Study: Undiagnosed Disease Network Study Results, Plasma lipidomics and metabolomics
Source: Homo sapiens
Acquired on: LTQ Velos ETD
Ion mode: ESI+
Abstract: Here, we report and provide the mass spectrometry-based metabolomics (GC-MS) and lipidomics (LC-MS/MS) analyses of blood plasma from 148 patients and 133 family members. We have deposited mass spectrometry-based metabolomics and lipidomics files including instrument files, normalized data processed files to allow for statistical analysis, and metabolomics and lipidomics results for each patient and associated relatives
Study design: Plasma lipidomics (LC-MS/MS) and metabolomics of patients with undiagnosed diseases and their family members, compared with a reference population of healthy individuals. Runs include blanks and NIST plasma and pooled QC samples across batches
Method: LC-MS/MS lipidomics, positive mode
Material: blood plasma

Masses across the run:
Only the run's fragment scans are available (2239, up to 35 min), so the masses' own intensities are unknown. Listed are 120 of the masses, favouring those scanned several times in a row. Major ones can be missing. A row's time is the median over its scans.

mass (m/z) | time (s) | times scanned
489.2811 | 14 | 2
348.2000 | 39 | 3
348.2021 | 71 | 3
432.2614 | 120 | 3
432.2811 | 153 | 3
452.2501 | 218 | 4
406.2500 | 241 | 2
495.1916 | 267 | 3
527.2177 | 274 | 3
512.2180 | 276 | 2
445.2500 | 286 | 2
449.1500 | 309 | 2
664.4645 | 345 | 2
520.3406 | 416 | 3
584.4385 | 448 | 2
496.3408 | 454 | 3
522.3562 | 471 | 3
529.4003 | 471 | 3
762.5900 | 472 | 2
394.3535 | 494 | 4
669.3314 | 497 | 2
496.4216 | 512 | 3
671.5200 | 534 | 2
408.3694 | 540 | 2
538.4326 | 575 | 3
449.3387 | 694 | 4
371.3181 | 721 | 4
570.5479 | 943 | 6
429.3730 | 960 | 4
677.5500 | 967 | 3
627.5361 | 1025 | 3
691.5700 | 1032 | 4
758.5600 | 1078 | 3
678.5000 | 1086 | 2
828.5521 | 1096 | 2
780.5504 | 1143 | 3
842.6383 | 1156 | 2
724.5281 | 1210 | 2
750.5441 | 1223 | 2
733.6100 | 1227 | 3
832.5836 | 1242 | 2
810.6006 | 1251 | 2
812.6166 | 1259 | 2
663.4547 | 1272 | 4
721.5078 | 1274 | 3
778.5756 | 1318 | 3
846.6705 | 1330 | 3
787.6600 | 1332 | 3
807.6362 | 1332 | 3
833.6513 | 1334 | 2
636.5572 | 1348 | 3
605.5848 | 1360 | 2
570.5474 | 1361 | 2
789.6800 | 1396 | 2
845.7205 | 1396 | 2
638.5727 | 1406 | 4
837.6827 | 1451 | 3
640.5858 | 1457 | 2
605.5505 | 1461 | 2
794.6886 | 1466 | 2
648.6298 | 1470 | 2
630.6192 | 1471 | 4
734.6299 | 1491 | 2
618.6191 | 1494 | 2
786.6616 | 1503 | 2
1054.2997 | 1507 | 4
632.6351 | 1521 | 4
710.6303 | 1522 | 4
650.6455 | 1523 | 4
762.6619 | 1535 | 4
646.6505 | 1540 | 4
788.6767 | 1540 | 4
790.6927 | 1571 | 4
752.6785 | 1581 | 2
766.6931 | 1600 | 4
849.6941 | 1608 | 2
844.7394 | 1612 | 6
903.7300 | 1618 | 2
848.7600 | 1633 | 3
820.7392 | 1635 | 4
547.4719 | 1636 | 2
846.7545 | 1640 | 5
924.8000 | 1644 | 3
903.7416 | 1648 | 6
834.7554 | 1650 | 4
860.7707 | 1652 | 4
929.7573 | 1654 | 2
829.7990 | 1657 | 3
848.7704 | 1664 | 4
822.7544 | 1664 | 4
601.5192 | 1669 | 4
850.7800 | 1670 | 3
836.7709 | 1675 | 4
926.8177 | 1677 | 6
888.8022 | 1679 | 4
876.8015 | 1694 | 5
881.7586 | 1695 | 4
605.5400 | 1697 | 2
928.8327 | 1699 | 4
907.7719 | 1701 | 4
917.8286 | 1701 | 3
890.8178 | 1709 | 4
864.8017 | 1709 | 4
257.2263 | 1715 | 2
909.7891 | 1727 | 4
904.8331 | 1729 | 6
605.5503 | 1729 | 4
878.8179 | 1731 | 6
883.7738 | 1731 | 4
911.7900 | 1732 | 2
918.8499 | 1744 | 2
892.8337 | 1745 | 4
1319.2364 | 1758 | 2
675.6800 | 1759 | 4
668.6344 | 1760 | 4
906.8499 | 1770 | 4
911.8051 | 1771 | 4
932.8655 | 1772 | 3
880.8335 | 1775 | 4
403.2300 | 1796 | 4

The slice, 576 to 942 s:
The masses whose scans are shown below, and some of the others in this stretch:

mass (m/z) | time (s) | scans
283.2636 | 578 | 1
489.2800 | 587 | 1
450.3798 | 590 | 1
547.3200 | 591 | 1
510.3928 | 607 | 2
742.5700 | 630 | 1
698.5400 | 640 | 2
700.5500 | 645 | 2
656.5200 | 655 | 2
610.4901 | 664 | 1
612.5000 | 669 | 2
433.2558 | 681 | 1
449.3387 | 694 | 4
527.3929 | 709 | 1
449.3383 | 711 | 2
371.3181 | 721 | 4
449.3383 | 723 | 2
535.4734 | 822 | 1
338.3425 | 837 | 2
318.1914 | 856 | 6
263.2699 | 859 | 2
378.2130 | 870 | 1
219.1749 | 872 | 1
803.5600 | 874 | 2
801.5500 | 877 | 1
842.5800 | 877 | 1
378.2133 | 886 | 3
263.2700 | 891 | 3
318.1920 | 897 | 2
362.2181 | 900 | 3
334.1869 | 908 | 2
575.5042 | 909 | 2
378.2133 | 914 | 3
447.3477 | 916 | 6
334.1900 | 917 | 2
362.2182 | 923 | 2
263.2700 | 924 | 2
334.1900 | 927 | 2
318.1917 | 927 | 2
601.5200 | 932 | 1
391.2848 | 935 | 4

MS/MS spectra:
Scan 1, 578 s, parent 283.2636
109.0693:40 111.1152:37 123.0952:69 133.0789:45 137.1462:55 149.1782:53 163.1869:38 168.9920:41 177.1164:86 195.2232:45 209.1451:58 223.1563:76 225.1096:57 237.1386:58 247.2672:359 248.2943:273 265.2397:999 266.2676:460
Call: Ion formula probably C18H35O2+.

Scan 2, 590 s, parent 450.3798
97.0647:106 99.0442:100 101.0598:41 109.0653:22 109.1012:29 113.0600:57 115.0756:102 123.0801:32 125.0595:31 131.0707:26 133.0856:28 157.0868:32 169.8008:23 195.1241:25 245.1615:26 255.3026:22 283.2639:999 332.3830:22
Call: Ion C24H52NO6+, likely [M+NH4]+ of C24H48O6; structure open. Some main peaks are unassigned, so the spectrum may be mixed.

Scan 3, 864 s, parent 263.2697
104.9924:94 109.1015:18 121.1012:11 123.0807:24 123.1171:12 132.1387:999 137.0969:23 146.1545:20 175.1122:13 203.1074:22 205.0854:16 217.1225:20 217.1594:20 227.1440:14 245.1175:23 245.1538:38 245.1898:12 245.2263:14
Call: Ion formula probably C14H35N2O2+.
Peak formulas, by exact mass: 132.1387: C7H18NO+ (loss of C7H17NO)

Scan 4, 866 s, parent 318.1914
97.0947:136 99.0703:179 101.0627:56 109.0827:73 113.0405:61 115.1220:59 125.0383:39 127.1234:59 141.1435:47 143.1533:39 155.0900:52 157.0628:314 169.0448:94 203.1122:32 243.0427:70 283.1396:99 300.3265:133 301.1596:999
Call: Ion formula probably C15H28NO6+. This scan alone may not settle the call. Some main peaks are unassigned, so the spectrum may be mixed.

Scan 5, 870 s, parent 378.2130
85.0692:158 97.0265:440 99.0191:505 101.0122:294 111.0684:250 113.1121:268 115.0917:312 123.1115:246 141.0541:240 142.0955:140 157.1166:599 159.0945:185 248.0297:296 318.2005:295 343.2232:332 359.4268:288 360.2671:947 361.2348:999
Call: Small ions: 99.0191 C3H3N2O2+.

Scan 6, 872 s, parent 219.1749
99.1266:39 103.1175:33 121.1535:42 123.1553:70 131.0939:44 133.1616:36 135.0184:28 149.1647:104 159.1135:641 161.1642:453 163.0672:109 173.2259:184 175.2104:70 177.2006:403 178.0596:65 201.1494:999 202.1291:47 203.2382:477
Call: Ion formula probably C15H23O+. This scan alone may not settle the call. Some main peaks are unassigned, so the spectrum may be mixed.

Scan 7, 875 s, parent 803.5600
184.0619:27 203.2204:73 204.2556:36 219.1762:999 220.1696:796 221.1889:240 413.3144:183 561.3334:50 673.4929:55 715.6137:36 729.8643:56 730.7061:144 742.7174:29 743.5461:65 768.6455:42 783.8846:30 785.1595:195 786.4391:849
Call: Ion formula probably C48H73N4O6+. What was isolated is the M+2 isotope of that ion.

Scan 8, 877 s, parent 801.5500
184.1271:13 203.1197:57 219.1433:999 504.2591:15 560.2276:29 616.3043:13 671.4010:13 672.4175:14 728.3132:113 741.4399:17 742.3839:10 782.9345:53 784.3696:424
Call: Ion formula probably C48H73N4O6+. This scan alone may not settle the call.

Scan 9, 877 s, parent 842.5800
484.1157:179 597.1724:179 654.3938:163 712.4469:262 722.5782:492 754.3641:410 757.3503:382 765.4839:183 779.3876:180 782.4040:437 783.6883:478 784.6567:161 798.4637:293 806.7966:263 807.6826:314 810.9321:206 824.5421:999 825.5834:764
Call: Ion formula probably C50H76N5O6+. This ion alone may not settle the call.

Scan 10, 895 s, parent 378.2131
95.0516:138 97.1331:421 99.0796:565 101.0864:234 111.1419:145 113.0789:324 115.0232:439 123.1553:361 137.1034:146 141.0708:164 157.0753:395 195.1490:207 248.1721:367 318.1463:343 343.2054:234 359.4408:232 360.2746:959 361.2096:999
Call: Small ions: 141.0708 C11H9+.

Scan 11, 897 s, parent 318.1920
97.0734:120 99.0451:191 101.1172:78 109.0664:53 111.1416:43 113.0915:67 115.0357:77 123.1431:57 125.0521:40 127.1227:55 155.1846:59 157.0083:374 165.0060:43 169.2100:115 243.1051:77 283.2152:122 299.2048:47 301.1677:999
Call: Ion formula C15H28NO6+; adduct and structure open. This scan alone may not settle the call.

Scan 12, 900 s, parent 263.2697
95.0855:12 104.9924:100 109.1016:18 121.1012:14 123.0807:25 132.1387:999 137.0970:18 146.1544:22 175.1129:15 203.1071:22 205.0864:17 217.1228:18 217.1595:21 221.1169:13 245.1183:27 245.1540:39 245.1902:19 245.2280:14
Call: Ion formula probably C14H35N2O2+.
Peak formulas, by exact mass: 132.1387: C7H18NO+ (loss of C7H17NO)

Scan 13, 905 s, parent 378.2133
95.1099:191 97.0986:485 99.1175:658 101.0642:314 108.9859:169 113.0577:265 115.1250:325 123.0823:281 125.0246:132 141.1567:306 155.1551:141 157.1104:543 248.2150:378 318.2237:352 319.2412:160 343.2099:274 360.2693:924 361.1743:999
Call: Small ions: 155.1551 C9H19N2+, 99.1175 C7H15+.

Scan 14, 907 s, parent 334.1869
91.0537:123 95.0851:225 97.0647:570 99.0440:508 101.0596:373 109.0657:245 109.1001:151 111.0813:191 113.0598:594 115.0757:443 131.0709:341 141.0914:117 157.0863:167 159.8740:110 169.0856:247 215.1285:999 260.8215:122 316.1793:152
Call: Ion formula probably C15H28NO7+. The call may need more than this one scan.
Peak formulas, by exact mass: 215.1285: C11H19O4+ (loss of C4H9NO3) | 169.0856: C9H13O3+ (loss of C6H15NO4) | 157.0863: C8H13O3+ (loss of C7H15NO4) | 141.0914: C8H13O2+ (loss of C7H15NO5) | 131.0709: C6H11O3+ | 115.0757: C6H11O2+ | 113.0598: C6H9O2+ | 111.0813: C7H11O+ | 109.0657: C7H9O+ | 101.0596: C5H9O2+ | 99.0440: C5H7O2+ | 97.0647: C6H9O+ | 95.0851: C7H11+ | 91.0537: C7H7+

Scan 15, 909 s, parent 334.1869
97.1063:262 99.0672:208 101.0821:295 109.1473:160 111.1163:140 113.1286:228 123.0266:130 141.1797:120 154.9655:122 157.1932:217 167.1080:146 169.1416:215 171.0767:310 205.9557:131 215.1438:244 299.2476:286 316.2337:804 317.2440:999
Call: Small ions: 171.0767 C7H11N2O3+, 101.0821 C3H9N4+.

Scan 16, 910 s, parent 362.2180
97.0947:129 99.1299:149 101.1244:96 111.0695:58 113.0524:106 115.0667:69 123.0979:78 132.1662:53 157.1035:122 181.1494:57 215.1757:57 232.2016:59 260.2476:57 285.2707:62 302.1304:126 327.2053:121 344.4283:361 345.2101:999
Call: Ion formula C17H32NO7+; adduct and structure open. This scan alone may not settle the call.

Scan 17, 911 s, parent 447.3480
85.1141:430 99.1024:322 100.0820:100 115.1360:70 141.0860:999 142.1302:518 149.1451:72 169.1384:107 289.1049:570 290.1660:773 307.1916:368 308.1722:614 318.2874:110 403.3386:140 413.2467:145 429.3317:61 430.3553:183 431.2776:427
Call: Ion formula probably C28H47O4+. This scan alone may not settle the call. Some main peaks are unassigned, so the spectrum may be mixed.

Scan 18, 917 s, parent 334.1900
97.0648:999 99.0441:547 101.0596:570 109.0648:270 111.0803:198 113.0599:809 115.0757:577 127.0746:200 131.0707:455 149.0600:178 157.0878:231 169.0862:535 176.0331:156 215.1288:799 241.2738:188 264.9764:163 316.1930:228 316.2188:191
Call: Small ions: 131.0707 C6H11O3+, 115.0757 C6H11O2+, 113.0599 C6H9O2+, 109.0648 C7H9O+, 99.0441 C5H7O2+, 97.0648 C6H9O+.

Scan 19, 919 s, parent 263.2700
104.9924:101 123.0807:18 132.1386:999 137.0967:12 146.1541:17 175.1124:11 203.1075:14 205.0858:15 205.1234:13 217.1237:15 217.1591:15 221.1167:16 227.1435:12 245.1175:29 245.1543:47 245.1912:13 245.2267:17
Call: Ion formula probably C14H35N2O2+.
Peak formulas, by exact mass: 132.1386: C7H18NO+ (loss of C7H17NO)

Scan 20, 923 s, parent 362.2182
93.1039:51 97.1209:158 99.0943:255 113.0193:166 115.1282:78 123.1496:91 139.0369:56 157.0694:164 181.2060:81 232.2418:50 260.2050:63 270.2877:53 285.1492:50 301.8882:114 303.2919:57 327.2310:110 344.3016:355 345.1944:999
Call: Ion formula C17H32NO7+; adduct and structure open. This scan alone may not settle the call.

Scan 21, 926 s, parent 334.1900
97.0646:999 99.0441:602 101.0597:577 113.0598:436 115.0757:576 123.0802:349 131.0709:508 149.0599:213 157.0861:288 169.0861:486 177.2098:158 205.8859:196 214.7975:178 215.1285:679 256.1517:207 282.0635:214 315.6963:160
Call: Small ions: 157.0861 C8H13O3+, 131.0709 C6H11O3+, 115.0757 C6H11O2+, 113.0598 C6H9O2+, 101.0597 C5H9O2+, 99.0441 C5H7O2+.

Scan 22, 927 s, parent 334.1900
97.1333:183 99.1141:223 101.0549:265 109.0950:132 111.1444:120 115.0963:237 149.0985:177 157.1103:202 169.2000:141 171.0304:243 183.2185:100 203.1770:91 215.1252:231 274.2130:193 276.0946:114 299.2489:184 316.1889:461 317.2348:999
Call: Unknown.

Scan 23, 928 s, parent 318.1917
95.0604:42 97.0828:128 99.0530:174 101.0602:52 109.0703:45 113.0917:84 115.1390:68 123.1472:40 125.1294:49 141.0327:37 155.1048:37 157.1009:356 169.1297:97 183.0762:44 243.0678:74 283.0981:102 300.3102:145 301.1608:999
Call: Ion formula C15H28NO6+; adduct and structure open. This scan alone may not settle the call.

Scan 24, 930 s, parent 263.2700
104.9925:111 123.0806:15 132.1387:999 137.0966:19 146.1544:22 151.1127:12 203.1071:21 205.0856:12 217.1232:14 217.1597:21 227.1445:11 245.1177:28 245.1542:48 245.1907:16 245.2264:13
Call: Ion formula probably C14H35N2O2+.
Peak formulas, by exact mass: 132.1387: C7H18NO+ (loss of C7H17NO)

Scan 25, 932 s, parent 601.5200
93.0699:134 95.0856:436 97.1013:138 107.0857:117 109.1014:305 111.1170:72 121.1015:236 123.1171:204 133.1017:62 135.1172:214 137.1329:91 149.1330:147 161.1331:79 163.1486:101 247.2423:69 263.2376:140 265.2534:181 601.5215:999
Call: Ion C39H69O4+, likely [M+H-H2O]+ of C39H70O5; structure open.
Peak formulas, by exact mass: 601.5215: C39H69O4+ (precursor) | 265.2534: C18H33O+ | 263.2376: C18H31O+ | 247.2423: C18H31+ | 163.1486: C12H19+ | 161.1331: C12H17+ | 149.1330: C11H17+ | 137.1329: C10H17+ | 135.1172: C10H15+ | 133.1017: C10H13+ | 123.1171: C9H15+ | 121.1015: C9H13+ | 111.1170: C8H15+ | 109.1014: C8H13+ | 107.0857: C8H11+ | 97.1013: C7H13+ | 95.0856: C7H11+ | 93.0699: C7H9+

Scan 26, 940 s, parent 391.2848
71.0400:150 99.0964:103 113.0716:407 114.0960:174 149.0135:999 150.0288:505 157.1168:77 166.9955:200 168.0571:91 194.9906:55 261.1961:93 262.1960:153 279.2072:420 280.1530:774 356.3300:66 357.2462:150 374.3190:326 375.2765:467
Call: Ion formula probably C24H39O4+. This scan alone may not settle the call. Some main peaks are unassigned, so the spectrum may be mixed.

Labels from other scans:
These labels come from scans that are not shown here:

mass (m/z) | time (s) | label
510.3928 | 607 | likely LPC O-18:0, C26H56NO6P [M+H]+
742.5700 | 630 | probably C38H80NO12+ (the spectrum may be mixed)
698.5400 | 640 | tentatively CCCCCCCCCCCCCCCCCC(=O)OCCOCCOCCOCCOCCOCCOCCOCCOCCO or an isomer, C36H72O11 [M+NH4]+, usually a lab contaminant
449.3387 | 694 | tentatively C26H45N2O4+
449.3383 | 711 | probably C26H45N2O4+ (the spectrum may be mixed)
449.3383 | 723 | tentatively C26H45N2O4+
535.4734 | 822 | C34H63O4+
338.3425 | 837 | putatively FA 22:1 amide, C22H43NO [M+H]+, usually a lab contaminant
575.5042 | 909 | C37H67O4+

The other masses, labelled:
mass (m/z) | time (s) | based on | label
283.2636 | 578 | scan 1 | tentatively C18H35O2+
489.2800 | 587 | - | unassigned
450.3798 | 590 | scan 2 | probably C24H48O6 [M+NH4]+ (the spectrum may be mixed)
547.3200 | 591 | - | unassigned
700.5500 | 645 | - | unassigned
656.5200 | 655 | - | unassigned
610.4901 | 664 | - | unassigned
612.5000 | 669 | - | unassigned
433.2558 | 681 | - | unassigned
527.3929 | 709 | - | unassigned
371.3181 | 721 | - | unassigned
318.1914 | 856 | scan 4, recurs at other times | tentatively C15H28NO6+ (the spectrum may be mixed) (perhaps background, or a peak's tail)
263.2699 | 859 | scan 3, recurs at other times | tentatively C14H35N2O2+ (perhaps background, or a peak's tail)
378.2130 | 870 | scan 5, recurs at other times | unassigned (perhaps background, or a peak's tail)
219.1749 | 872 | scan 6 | tentatively C15H23O+ (the spectrum may be mixed)
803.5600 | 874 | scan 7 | perhaps an isotope peak of C48H73N4O6+
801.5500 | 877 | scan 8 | tentatively C48H73N4O6+
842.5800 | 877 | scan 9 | tentatively C50H76N5O6+
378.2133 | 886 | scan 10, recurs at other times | unassigned (perhaps background, or a peak's tail)
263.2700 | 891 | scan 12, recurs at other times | tentatively C14H35N2O2+ (perhaps background, or a peak's tail)
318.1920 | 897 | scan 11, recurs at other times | probably C15H28NO6+ (perhaps background, or a peak's tail)
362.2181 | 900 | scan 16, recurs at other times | probably C17H32NO7+ (perhaps background, or a peak's tail)
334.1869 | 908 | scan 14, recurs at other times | tentatively C15H28NO7+ (perhaps background, or a peak's tail)
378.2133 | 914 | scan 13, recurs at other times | unassigned (perhaps background, or a peak's tail)
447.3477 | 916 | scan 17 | tentatively C28H47O4+ (the spectrum may be mixed)
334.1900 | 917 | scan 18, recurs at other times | unassigned (perhaps background, or a peak's tail)
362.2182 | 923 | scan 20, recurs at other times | probably C17H32NO7+ (perhaps background, or a peak's tail)
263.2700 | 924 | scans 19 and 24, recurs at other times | tentatively C14H35N2O2+ (perhaps background, or a peak's tail)
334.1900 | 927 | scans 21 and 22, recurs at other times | unassigned (perhaps background, or a peak's tail)
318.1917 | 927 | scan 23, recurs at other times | probably C15H28NO6+ (perhaps background, or a peak's tail)
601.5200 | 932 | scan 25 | probably C39H70O5 [M+H-H2O]+
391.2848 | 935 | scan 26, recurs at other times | tentatively C24H39O4+ (the spectrum may be mixed) (perhaps background, or a peak's tail)